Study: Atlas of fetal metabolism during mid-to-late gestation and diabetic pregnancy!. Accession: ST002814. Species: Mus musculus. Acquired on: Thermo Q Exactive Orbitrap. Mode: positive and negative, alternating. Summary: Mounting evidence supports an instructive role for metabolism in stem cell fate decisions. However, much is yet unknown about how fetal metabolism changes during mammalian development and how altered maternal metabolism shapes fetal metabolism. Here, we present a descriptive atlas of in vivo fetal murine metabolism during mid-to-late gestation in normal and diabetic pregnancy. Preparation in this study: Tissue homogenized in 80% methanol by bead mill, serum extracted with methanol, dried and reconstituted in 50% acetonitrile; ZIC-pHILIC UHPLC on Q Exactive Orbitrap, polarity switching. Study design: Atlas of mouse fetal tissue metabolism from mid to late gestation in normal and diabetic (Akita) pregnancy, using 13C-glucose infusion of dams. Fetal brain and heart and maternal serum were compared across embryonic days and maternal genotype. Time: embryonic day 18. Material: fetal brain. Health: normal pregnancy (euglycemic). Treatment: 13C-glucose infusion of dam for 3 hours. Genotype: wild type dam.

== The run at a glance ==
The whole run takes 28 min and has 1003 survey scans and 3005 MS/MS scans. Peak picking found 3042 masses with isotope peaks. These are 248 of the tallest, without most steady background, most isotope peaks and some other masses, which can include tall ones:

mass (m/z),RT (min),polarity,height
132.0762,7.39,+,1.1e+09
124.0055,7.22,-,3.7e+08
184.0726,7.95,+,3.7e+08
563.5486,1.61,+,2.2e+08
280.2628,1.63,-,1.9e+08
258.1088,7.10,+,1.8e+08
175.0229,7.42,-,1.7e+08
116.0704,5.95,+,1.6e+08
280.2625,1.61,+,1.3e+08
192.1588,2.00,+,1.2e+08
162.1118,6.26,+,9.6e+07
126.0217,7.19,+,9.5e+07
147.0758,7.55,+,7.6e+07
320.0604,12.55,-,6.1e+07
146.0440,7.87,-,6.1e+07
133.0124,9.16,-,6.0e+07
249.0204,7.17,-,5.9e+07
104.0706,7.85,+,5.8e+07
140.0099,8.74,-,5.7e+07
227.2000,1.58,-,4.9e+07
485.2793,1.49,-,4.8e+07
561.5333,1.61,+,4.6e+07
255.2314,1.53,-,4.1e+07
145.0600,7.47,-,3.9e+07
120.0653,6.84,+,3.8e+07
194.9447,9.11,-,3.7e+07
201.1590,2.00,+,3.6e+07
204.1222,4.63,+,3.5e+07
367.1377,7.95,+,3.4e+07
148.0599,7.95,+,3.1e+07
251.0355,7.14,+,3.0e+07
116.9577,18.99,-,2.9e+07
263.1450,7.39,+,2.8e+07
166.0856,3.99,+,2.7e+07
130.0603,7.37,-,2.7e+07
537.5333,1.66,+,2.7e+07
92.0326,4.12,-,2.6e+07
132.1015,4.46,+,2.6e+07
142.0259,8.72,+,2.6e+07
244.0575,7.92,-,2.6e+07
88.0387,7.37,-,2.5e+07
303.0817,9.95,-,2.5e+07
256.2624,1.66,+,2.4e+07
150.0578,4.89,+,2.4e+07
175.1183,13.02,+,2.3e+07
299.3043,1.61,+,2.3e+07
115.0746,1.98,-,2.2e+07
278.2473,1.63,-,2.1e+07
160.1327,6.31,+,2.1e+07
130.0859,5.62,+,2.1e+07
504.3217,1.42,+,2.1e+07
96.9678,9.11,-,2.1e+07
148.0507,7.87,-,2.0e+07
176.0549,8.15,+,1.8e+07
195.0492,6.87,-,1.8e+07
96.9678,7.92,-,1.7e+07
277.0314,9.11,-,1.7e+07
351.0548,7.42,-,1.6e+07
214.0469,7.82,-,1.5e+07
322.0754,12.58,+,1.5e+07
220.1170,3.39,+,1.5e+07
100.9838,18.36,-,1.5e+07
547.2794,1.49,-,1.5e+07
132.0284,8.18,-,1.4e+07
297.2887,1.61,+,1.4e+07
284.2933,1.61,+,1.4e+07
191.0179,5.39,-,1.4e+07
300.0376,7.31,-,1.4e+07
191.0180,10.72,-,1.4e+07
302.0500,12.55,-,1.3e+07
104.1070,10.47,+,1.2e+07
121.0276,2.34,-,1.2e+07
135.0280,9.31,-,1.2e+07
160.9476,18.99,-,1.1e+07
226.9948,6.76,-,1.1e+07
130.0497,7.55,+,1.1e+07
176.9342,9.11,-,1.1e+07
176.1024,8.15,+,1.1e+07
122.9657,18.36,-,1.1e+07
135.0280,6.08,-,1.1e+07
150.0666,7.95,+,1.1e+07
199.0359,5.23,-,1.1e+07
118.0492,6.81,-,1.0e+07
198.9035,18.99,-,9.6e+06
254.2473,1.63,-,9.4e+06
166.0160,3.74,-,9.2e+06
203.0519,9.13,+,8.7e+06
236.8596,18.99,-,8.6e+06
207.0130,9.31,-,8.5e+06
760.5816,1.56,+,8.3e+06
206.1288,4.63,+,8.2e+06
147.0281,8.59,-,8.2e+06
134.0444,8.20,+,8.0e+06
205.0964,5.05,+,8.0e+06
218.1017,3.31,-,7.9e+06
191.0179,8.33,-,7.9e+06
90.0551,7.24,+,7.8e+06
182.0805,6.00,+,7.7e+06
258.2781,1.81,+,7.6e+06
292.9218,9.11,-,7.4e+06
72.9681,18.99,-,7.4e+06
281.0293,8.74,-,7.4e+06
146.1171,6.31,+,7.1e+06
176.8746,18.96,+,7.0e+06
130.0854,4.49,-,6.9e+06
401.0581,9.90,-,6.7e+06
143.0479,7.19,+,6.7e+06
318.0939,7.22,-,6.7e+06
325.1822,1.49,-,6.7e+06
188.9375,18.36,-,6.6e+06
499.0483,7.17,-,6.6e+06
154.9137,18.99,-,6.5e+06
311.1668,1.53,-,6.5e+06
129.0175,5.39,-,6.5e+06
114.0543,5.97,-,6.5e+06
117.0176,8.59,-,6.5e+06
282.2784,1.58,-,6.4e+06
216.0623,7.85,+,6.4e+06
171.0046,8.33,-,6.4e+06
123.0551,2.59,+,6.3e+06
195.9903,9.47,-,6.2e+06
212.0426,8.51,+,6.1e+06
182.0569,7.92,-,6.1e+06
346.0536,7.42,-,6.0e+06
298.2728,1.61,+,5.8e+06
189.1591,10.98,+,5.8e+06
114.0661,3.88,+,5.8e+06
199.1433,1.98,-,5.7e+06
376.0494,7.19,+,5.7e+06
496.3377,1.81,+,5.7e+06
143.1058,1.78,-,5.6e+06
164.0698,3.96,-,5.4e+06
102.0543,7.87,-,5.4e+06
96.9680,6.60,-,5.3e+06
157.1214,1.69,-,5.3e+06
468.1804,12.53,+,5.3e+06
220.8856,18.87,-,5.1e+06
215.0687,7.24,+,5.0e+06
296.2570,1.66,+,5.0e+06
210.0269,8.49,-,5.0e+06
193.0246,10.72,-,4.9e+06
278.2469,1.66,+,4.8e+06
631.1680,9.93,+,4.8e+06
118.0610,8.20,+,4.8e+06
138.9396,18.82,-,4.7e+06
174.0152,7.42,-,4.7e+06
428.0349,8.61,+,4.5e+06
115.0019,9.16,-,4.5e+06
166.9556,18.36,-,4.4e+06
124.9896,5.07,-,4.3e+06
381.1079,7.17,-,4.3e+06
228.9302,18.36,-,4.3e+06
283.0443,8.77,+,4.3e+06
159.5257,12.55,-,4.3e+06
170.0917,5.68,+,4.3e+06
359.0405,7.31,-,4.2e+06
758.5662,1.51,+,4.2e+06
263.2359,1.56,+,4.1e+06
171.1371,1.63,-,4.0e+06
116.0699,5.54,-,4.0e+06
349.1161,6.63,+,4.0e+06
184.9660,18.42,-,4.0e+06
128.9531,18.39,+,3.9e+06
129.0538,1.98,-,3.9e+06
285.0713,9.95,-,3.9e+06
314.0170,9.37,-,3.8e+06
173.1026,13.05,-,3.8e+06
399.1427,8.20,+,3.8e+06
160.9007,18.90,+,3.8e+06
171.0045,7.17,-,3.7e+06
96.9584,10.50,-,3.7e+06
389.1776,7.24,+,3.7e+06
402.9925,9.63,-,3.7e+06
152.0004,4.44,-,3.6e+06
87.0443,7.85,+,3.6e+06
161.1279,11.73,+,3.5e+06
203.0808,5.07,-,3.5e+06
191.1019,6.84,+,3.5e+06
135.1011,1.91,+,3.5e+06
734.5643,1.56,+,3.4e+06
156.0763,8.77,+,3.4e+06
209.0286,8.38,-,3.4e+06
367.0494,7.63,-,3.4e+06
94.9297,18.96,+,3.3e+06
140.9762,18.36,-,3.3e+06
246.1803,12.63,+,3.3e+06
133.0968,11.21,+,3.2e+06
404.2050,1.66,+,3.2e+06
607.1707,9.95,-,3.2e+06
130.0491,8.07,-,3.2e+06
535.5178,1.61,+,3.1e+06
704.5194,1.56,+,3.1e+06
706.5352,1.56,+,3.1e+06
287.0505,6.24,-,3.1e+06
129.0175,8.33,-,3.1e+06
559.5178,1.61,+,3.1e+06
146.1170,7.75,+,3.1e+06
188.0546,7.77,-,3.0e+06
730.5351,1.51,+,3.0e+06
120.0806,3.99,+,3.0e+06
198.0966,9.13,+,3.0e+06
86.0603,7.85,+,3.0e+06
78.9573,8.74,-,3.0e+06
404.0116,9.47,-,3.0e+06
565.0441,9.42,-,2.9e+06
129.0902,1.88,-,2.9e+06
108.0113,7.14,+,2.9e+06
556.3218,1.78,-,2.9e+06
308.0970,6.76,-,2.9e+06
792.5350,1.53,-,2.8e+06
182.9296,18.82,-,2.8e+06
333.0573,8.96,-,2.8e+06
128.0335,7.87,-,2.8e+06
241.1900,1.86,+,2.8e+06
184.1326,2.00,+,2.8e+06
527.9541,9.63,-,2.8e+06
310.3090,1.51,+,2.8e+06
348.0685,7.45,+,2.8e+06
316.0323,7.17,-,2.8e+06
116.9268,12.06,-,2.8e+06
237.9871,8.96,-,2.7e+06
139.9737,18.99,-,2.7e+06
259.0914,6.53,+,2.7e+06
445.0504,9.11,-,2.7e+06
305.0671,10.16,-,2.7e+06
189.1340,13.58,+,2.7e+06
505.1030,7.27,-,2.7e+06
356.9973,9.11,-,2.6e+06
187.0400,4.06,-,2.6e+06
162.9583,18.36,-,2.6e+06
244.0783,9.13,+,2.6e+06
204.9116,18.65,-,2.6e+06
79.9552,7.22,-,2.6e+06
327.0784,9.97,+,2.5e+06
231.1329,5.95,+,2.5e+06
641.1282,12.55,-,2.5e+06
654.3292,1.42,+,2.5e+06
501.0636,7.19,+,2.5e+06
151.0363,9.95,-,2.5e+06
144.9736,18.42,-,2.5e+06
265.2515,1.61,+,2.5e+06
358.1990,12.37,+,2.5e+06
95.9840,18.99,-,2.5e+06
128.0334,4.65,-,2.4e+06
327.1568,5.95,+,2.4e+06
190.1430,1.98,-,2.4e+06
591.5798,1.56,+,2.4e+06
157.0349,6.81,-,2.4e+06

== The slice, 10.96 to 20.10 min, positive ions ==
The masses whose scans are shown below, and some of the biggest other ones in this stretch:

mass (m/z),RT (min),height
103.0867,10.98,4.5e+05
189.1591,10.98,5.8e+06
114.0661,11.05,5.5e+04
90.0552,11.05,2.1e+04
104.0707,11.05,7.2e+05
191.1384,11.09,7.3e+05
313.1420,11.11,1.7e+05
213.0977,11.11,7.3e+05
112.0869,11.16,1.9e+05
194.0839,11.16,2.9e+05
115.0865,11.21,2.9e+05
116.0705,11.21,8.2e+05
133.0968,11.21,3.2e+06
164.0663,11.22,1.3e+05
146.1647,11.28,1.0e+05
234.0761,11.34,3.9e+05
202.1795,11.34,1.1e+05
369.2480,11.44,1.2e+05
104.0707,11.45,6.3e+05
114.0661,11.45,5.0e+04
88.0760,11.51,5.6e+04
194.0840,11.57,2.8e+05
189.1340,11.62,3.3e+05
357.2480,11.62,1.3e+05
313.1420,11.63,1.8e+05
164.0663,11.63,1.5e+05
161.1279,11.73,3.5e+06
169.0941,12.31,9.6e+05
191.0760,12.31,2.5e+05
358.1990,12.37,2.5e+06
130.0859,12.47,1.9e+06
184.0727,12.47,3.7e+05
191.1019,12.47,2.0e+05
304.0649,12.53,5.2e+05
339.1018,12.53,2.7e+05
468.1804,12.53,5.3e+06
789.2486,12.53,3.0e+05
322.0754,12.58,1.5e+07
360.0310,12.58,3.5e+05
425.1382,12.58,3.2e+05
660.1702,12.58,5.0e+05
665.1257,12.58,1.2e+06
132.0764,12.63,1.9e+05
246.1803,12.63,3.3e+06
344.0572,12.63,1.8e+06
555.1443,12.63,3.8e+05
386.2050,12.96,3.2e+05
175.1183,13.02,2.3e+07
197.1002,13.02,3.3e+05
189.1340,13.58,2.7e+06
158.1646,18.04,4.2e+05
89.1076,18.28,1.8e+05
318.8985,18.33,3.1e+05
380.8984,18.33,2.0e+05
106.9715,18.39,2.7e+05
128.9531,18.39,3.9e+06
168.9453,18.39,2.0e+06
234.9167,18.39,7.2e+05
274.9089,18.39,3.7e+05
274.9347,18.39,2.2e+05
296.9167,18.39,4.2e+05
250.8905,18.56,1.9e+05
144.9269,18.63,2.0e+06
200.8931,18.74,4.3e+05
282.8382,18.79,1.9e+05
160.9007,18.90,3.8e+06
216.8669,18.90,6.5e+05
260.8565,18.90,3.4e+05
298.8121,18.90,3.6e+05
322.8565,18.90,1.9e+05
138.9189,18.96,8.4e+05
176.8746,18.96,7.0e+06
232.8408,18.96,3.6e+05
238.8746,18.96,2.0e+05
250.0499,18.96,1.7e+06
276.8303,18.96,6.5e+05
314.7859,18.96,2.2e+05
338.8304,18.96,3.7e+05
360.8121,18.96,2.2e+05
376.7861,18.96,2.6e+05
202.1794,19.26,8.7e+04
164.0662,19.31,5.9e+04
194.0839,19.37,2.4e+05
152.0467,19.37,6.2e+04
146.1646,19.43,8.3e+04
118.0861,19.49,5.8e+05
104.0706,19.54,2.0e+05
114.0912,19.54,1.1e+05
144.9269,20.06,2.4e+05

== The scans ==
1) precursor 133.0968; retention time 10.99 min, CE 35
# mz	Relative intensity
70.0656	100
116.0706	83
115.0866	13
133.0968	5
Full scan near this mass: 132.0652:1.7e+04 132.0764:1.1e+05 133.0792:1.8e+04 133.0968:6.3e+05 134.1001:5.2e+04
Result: Likely Ornithine, NCCCC(N)C(=O)O (C5H12N2O2, [M+H]+). Confidence 0.83.
Annotated peaks: 70.0656 = C4H8N+ (CH5NO2 lost) | 115.0866 = C5H11N2O+ (H2O lost) | 116.0706 = C5H10NO2+ (NH3 lost) | 133.0968 = C5H13N2O2+ precursor
Structure candidates for C5H12N2O2 [M+H]+, most likely first: Ornithine, NCCCC(N)C(=O)O: 83% | not listed: 17%

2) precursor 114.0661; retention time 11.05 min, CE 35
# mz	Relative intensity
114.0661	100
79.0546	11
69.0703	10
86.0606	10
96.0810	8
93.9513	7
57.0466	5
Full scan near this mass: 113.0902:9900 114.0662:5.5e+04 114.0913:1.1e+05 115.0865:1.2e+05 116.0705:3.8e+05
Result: Ion formula C4H8N3O+; adduct and structure open. This scan alone may not settle the call. The spectrum may be mixed.

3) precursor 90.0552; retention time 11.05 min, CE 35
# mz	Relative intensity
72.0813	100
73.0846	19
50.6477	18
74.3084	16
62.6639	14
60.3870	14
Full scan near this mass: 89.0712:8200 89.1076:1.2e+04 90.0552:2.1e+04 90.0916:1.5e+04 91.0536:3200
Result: Ion formula C3H8NO2+; adduct and structure open. Much of the strong signal is not assigned to this ion.

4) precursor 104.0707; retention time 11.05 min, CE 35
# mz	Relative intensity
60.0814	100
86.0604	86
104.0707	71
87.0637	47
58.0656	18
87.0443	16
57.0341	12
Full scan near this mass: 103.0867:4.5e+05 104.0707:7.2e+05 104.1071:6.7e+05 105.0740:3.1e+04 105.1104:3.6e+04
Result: C4H10NO2+; most likely C4H9NO2 as [M+H]+. No structure assigned. Confidence 0.85. The spectrum may be mixed.
Annotated peaks: 57.0341 = C3H5O+ (CH5NO lost) | 58.0656 = C3H8N+ (CH2O2 lost) | 60.0814 = C3H10N+ (CO2 lost) | 86.0604 = C4H8NO+ (H2O lost) | 87.0443 = C4H7O2+ (NH3 lost) | 104.0707 = C4H10NO2+ precursor

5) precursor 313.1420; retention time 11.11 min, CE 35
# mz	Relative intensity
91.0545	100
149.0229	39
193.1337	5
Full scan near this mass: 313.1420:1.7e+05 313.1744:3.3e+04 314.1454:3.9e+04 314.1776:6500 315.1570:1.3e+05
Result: Likely Benzyl butyl phthalate, CCCCOC(=O)c1ccccc1C(=O)OCc1ccccc1 or a close isomer (C19H20O4, [M+H]+). Confidence 0.86. Likely class: Benzene and substituted derivatives.
Annotated peaks: 91.0545 = C7H7+ | 149.0229 = C8H5O3+

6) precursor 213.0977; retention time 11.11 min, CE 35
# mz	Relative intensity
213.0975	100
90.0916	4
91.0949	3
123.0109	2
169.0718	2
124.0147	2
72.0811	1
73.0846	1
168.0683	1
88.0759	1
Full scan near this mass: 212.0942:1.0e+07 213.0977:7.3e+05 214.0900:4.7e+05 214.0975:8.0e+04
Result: Ion formula C7H18NO4S+; adduct and structure open. Confidence 0.98. Likely class: Organic sulfonic acids and derivatives. What was isolated is the M+1 isotope of that ion.

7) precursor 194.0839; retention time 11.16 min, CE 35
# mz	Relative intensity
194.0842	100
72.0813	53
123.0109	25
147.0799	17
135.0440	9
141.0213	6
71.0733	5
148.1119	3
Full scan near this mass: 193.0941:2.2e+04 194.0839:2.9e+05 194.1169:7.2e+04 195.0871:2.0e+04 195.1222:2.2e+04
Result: Best ion formula, uncertain: C7H16NO3S+. Confidence 0.77.
Annotated peaks: 72.0813 = C4H10N+ | 123.0109 = C3H7O3S+ (C4H9N lost) | 194.0842 = C7H16NO3S+ precursor

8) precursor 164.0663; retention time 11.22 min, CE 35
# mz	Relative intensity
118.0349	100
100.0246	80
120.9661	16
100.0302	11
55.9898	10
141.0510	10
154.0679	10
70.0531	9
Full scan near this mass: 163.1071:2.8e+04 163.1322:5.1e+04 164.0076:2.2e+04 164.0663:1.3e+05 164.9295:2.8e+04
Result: Probably not a sample metabolite as such: magnesium adduct ion, MgC6H10N3O+. This scan alone may not settle the call. Confidence 0.86.

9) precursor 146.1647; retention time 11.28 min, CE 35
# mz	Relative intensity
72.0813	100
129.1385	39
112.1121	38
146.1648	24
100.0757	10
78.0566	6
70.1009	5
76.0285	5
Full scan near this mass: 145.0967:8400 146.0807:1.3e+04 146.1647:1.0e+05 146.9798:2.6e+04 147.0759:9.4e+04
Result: Likely spermidine, NCCCCNCCCN or a close isomer (C7H19N3, [M+H]+). Confidence 0.89.
Annotated peaks: 72.0813 = C4H10N+ (C3H10N2 lost) | 129.1385 = C7H17N2+ (NH3 lost) | 146.1648 = C7H20N3+ precursor
Structure candidates for C7H19N3 [M+H]+, most likely first: spermidine, NCCCCNCCCN: 44% | not listed: 56%

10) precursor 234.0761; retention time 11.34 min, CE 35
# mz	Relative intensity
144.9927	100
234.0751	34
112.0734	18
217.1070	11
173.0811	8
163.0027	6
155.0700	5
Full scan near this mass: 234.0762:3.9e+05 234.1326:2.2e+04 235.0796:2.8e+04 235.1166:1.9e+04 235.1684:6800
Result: Tentatively C[N+](C)(CCO)CCCS(=O)(=O)[O-] (C7H17NO4S, [M+Na]+). Confidence 0.59. Likely class: Organic sulfonic acids and derivatives.
Annotated peaks: 112.0734 = C4H11NNaO+ | 144.9927 = C3H6NaO3S+ (C4H11NO lost) | 163.0027 = C3H8NaO4S+ (C4H9N lost) | 234.0751 = C7H17NNaO4S+ precursor
Structure candidates for C7H17NO4S [M+Na]+, most likely first: C[N+](C)(CCO)CCCS(=O)(=O)[O-]: 59% | not listed: 41%

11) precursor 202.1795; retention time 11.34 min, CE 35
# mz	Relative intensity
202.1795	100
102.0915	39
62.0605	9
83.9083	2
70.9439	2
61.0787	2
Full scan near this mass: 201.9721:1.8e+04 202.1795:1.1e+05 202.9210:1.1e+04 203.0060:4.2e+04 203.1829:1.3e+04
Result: Likely 4-Hydroxy-1-(2-hydroxyethyl)-2,2,6,6-tetramethylpiperidine, CC1(C)CC(O)CC(C)(C)N1CCO (C11H23NO2, [M+H]+). Confidence 0.71.
Annotated peaks: 62.0605 = C2H8NO+ | 102.0915 = C5H12NO+ | 202.1795 = C11H24NO2+ precursor
Structure candidates for C11H23NO2 [M+H]+, most likely first: 4-Hydroxy-1-(2-hydroxyethyl)-2,2,6,6-tetramethylpiperidine, CC1(C)CC(O)CC(C)(C)N1CCO: 71% | not listed: 29%

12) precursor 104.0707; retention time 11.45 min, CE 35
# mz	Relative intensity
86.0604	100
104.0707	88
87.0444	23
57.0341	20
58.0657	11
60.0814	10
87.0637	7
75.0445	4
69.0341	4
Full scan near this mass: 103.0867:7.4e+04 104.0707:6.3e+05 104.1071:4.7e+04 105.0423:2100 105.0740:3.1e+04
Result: Tentatively 3-aminoisobutanoic acid, CC(CN)C(=O)O (C4H9NO2, [M+H]+). Confidence 0.61.
Annotated peaks: 57.0341 = C3H5O+ (CH5NO lost) | 58.0657 = C3H8N+ (CH2O2 lost) | 60.0814 = C3H10N+ (CO2 lost) | 69.0341 = C4H5O+ (H2O + NH3 lost) | 75.0445 = C3H7O2+ (CH3N lost) | 86.0604 = C4H8NO+ (H2O lost) | 87.0444 = C4H7O2+ (NH3 lost) | 104.0707 = C4H10NO2+ precursor
Structure candidates for C4H9NO2 [M+H]+, most likely first: 3-aminoisobutanoic acid, CC(CN)C(=O)O: 61% | not listed: 39%

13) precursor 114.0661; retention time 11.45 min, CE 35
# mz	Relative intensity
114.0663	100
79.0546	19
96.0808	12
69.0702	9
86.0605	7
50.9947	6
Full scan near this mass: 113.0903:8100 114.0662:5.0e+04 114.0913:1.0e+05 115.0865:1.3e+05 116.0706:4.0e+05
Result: Ion formula C4H8N3O+; adduct and structure open. This scan alone may not settle the call. The spectrum may be mixed.

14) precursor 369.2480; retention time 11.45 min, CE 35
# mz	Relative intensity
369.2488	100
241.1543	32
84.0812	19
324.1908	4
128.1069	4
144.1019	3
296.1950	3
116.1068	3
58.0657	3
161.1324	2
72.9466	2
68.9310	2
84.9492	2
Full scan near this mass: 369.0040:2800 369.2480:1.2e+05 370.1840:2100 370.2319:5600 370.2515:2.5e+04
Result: Best ion formula, uncertain: C18H33N4O4+. Confidence 0.81.
Annotated peaks: 58.0657 = C3H8N+ | 84.0812 = C5H10N+ | 116.1068 = C6H14NO+ | 128.1069 = C7H14NO+ | 144.1019 = C7H14NO2+ | 161.1324 = C12H17+ | 241.1543 = C12H21N2O3+ | 296.1950 = C15H26N3O3+ (C3H7NO lost) | 324.1908 = C16H26N3O4+ (C2H7N lost) | 369.2488 = C18H33N4O4+ precursor

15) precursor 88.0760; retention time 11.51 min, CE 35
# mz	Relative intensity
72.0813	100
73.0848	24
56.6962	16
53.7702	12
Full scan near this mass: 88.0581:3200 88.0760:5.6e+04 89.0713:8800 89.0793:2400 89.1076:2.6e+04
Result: Ion formula C4H10NO+; adduct and structure open.

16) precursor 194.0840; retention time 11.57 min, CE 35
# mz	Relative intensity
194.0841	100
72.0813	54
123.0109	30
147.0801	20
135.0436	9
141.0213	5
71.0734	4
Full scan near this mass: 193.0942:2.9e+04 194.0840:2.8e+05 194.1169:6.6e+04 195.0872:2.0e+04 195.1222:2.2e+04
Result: Best ion formula, uncertain: C7H16NO3S+. Confidence 0.77.
Annotated peaks: 72.0813 = C4H10N+ | 123.0109 = C3H7O3S+ (C4H9N lost) | 194.0841 = C7H16NO3S+ precursor

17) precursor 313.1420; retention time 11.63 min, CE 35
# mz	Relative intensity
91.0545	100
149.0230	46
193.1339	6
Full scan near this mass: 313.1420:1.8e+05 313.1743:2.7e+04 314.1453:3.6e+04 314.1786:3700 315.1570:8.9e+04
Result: Likely Benzyl butyl phthalate, CCCCOC(=O)c1ccccc1C(=O)OCc1ccccc1 or a close isomer (C19H20O4, [M+H]+). Confidence 0.86. Likely class: Benzene and substituted derivatives.
Annotated peaks: 91.0545 = C7H7+ | 149.0230 = C8H5O3+

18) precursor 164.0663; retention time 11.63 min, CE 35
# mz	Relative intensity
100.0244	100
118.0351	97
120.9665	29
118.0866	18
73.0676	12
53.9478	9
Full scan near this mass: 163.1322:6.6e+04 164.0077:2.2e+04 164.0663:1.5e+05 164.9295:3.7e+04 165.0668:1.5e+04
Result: Probably not a sample metabolite as such: magnesium adduct ion, MgC6H10N3O+. This scan alone may not settle the call. Confidence 0.86.

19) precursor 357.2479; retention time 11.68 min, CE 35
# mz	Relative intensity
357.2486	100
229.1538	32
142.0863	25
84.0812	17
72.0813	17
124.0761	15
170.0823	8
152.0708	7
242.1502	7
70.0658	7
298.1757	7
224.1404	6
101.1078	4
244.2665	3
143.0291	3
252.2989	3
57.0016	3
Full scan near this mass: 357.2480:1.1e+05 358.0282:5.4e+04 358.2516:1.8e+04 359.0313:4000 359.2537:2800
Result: Best ion formula, uncertain: C17H33N4O4+. This spectrum alone may not be enough to confirm it. Confidence 0.83.
Annotated peaks: 70.0658 = C4H8N+ | 72.0813 = C4H10N+ | 84.0812 = C5H10N+ | 101.1078 = C5H13N2+ | 124.0761 = C7H10NO+ | 142.0863 = C7H12NO2+ | 152.0708 = C8H10NO2+ | 170.0823 = C8H12NO3+ | 229.1538 = C11H21N2O3+ | 242.1502 = C11H20N3O3+ | 298.1757 = C14H24N3O4+ (C3H9N lost) | 357.2486 = C17H33N4O4+ precursor

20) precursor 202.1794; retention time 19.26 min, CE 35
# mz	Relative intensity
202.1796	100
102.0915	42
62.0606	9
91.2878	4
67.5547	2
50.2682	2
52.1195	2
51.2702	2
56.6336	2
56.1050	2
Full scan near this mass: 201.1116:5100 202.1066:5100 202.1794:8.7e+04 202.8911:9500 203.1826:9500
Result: Likely 4-Hydroxy-1-(2-hydroxyethyl)-2,2,6,6-tetramethylpiperidine, CC1(C)CC(O)CC(C)(C)N1CCO or a close isomer (C11H23NO2, [M+H]+). Confidence 0.74.
Annotated peaks: 62.0606 = C2H8NO+ | 102.0915 = C5H12NO+ | 202.1796 = C11H24NO2+ precursor
Structure candidates for C11H23NO2 [M+H]+, most likely first: 4-Hydroxy-1-(2-hydroxyethyl)-2,2,6,6-tetramethylpiperidine, CC1(C)CC(O)CC(C)(C)N1CCO: 35% | not listed: 65%

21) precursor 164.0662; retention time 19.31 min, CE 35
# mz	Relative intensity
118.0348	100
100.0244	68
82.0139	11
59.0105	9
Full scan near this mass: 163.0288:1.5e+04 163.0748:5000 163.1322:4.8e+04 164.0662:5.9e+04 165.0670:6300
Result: Probably not a sample metabolite as such: magnesium adduct ion, MgC6H10N3O+. Confidence 0.90.

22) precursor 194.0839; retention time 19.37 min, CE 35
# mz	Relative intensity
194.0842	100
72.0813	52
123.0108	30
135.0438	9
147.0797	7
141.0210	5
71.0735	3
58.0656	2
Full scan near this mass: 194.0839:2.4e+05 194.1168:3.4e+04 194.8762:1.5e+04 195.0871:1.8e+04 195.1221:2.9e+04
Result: Best ion formula, uncertain: C7H16NO3S+. Confidence 0.77.
Annotated peaks: 58.0656 = C3H8N+ | 72.0813 = C4H10N+ | 123.0108 = C3H7O3S+ (C4H9N lost) | 194.0842 = C7H16NO3S+ precursor

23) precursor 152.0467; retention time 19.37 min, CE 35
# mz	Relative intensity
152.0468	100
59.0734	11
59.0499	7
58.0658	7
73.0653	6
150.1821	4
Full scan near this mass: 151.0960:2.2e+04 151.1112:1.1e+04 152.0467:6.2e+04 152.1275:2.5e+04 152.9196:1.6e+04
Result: Best ion formula, uncertain: C6H11KNO+. This ion alone may not settle the call. Confidence 0.75.
Annotated peaks: 58.0658 = C3H8N+ (C3H3KO lost) | 59.0499 = C3H7O+ (C3H4KN lost) | 73.0653 = C4H9O+ (C2H2KN lost) | 152.0468 = C6H11KNO+ precursor

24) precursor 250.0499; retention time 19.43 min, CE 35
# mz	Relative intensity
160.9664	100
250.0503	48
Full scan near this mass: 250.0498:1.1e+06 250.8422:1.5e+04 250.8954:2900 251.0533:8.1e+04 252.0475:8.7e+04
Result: Likely inorganic or metal-containing ion. Confidence 0.65.

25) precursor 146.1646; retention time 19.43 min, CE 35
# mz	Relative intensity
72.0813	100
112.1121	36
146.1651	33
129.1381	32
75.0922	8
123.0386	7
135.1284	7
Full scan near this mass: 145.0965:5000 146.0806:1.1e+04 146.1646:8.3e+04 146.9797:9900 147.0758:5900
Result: Likely spermidine, NCCCCNCCCN or a close isomer (C7H19N3, [M+H]+). Confidence 0.90.
Annotated peaks: 72.0813 = C4H10N+ (C3H10N2 lost) | 75.0922 = C3H11N2+ (C4H9N lost) | 129.1381 = C7H17N2+ (NH3 lost) | 146.1651 = C7H20N3+ precursor
Structure candidates for C7H19N3 [M+H]+, most likely first: spermidine, NCCCCNCCCN: 45% | not listed: 55%

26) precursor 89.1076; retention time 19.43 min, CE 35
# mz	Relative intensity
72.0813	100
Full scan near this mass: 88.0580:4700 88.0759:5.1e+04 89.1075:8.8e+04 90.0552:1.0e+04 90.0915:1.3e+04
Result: [M+H]+ of C4H12N2; a weak lead is Putrescine, NCCCCN or something close to it. Confidence 0.62. Likely class: Organonitrogen compounds.
Annotated peaks: 72.0813 = C4H10N+ (NH3 lost)
Structure candidates for C4H12N2 [M+H]+, most likely first: Putrescine, NCCCCN: 46% | not listed: 54%

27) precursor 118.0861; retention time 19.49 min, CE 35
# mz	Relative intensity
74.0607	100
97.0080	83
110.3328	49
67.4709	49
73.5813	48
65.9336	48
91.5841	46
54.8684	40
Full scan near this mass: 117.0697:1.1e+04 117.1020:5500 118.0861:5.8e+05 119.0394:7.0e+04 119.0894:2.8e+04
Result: Ion formula C5H12NO2+; adduct and structure open. Much of the strong signal is not assigned to this ion.

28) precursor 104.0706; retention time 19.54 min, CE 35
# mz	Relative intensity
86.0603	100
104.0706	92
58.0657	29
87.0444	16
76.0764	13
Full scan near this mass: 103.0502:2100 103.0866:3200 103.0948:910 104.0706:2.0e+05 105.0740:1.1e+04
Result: C4H10NO2+; most likely C4H9NO2 as [M+H]+. No structure assigned. Confidence 0.82.
Annotated peaks: 58.0657 = C3H8N+ (CH2O2 lost) | 76.0764 = C3H10NO+ (CO lost) | 86.0603 = C4H8NO+ (H2O lost) | 87.0444 = C4H7O2+ (NH3 lost) | 104.0706 = C4H10NO2+ precursor

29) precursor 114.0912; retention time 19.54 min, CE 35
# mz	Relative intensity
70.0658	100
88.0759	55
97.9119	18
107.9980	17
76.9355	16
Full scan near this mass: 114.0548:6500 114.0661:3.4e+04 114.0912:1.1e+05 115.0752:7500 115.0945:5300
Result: C6H12NO+; most likely C6H11NO as [M+H]+. No structure assigned. Confidence 0.77.
Annotated peaks: 70.0658 = C4H8N+ (C2H4O lost) | 88.0759 = C4H10NO+ (C2H2 lost)
Structure candidates for C6H11NO [M+H]+, most likely first: 2,4,5-trimethyl-2,5-dihydro-1,3-oxazole, CC1=NC(C)OC1C: 16% | not listed: 84%

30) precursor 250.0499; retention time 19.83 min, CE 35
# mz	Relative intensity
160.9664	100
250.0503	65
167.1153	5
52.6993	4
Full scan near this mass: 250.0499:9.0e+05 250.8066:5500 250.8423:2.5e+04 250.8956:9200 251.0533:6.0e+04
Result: Ion formula C7H17KNO4S+; adduct and structure open. This ion alone may not settle the call. Confidence 0.96.
Annotated peaks: 160.9664 = C3H6KO3S+ (C4H11NO lost) | 250.0503 = C7H17KNO4S+ precursor

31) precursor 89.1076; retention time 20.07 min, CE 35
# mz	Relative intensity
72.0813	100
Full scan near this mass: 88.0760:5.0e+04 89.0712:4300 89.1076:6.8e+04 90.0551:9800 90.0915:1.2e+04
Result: Likely Putrescine, NCCCCN (C4H12N2, [M+H]+). Confidence 0.90. Likely class: Organonitrogen compounds.
Annotated peaks: 72.0813 = C4H10N+ (NH3 lost)
Structure candidates for C4H12N2 [M+H]+, most likely first: Putrescine, NCCCCN: 90% | not listed: 10%

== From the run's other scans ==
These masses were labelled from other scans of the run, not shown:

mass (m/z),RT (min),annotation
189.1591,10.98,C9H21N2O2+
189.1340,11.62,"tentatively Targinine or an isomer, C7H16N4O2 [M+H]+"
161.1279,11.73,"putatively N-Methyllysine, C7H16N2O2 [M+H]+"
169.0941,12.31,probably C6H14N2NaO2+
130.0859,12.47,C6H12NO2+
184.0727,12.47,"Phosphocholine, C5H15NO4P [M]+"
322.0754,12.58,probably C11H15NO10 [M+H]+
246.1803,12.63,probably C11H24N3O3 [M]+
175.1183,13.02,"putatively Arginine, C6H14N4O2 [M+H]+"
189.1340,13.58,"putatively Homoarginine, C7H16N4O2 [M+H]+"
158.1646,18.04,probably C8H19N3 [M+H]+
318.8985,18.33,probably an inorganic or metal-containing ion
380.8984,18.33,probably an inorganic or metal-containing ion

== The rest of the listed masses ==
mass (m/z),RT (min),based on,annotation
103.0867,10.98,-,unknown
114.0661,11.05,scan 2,probably C4H8N3O+ (the spectrum may be mixed)
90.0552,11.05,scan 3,probably C3H8NO2+ (the spectrum may be mixed)
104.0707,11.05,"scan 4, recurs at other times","probably C4H9NO2 [M+H]+ (the spectrum may be mixed) (perhaps background, or a peak's tail)"
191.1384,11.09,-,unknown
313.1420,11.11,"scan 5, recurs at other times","likely Benzyl butyl phthalate or an isomer, C19H20O4 [M+H]+, usually a lab contaminant (perhaps background, or a peak's tail)"
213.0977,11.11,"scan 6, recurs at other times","perhaps an isotope peak of C7H18NO4S+ (perhaps background, or a peak's tail)"
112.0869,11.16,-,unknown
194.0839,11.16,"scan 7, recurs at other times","tentatively C7H16NO3S+ (perhaps background, or a peak's tail)"
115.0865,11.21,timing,probably [M+H-H2O]+ of the molecule that gives 133.0968 (likely Ornithine)
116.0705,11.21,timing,probably [M+H-NH3]+ of the molecule that gives 133.0968 (likely Ornithine)
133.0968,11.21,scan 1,"likely Ornithine, C5H12N2O2 [M+H]+"
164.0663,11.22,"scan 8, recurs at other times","probably a magnesium adduct ion (perhaps background, or a peak's tail)"
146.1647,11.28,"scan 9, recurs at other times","likely spermidine or an isomer, C7H19N3 [M+H]+ (perhaps background, or a peak's tail)"
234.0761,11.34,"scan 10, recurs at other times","tentatively C[N+](C)(CCO)CCCS(=O)(=O)[O-], C7H17NO4S [M+Na]+, usually a lab contaminant (perhaps background, or a peak's tail)"
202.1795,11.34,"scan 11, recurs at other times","likely 4-Hydroxy-1-(2-hydroxyethyl)-2,2,6,6-tetramethylpiperidine, C11H23NO2 [M+H]+, usually a lab contaminant (perhaps background, or a peak's tail)"
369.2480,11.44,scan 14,tentatively C18H33N4O4+
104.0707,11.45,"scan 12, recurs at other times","tentatively 3-aminoisobutanoic acid, C4H9NO2 [M+H]+ (perhaps background, or a peak's tail)"
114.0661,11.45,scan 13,probably C4H8N3O+ (the spectrum may be mixed)
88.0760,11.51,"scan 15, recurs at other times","probably C4H10NO+ (perhaps background, or a peak's tail)"
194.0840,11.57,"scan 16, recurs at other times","tentatively C7H16NO3S+ (perhaps background, or a peak's tail)"
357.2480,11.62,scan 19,tentatively C17H33N4O4+
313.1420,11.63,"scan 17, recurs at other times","likely Benzyl butyl phthalate or an isomer, C19H20O4 [M+H]+, usually a lab contaminant (perhaps background, or a peak's tail)"
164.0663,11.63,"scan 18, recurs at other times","probably a magnesium adduct ion (perhaps background, or a peak's tail)"
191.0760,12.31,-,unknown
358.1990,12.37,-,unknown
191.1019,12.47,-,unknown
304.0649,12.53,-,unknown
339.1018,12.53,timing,probably [M+NH4]+ of the molecule that gives 322.0754 (C11H15NO10)
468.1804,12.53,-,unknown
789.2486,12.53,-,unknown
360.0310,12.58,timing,probably [M+K]+ of the molecule that gives 322.0754 (C11H15NO10)
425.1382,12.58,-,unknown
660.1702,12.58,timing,probably [2M+NH4]+ of the molecule that gives 322.0754 (C11H15NO10)
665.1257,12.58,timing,probably [2M+Na]+ of the molecule that gives 322.0754 (C11H15NO10)
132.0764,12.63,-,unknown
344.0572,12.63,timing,probably [M+Na]+ of the molecule that gives 322.0754 (C11H15NO10)
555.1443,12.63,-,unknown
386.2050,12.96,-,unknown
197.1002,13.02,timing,probably [M+Na]+ of the molecule that gives 175.1183 (putatively Arginine)
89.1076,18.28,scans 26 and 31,"likely Putrescine, C4H12N2 [M+H]+"
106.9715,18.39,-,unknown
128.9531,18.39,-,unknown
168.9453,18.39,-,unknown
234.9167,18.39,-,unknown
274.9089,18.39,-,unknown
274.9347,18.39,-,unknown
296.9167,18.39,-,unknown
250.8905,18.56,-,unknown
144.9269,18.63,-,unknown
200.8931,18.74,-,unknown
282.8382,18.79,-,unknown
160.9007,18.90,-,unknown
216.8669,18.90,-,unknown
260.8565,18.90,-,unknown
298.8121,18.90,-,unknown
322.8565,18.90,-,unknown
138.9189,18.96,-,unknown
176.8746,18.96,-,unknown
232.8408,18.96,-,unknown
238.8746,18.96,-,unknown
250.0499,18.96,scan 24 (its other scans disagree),probably an inorganic or metal-containing ion
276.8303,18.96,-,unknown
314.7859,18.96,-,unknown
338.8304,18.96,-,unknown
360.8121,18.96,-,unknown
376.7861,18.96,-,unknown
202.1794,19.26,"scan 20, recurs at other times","likely 4-Hydroxy-1-(2-hydroxyethyl)-2,2,6,6-tetramethylpiperidine or an isomer, C11H23NO2 [M+H]+, usually a lab contaminant (perhaps background, or a peak's tail)"
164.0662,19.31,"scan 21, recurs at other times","probably a magnesium adduct ion (perhaps background, or a peak's tail)"
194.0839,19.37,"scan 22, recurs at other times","tentatively C7H16NO3S+ (perhaps background, or a peak's tail)"
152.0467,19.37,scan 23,tentatively C6H11KNO+
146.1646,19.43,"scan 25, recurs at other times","likely spermidine or an isomer, C7H19N3 [M+H]+ (perhaps background, or a peak's tail)"
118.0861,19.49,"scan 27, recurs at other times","probably C5H12NO2+ (the spectrum may be mixed) (perhaps background, or a peak's tail)"
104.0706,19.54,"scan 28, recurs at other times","probably C4H9NO2 [M+H]+ (perhaps background, or a peak's tail)"
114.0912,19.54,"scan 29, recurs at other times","probably C6H11NO [M+H]+ (perhaps background, or a peak's tail)"
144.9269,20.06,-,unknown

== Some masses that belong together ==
- At 11.21 min, 3 masses probably come from one molecule, likely Ornithine (C5H12N2O2): 133.0968 [M+H]+, 115.0865 [M+H-H2O]+ and 116.0705 [M+H-NH3]+.
- At 12.58 min, 6 masses probably come from one molecule, C11H15NO10: 322.0754 [M+H]+, 344.0572 [M+Na]+, 339.1018 [M+NH4]+, 360.0310 [M+K]+, 665.1257 [2M+Na]+ and 660.1702 [2M+NH4]+.
- At 13.02 min, 2 masses probably come from one molecule, putatively Arginine (C6H14N4O2): 175.1183 [M+H]+ and 197.1002 [M+Na]+.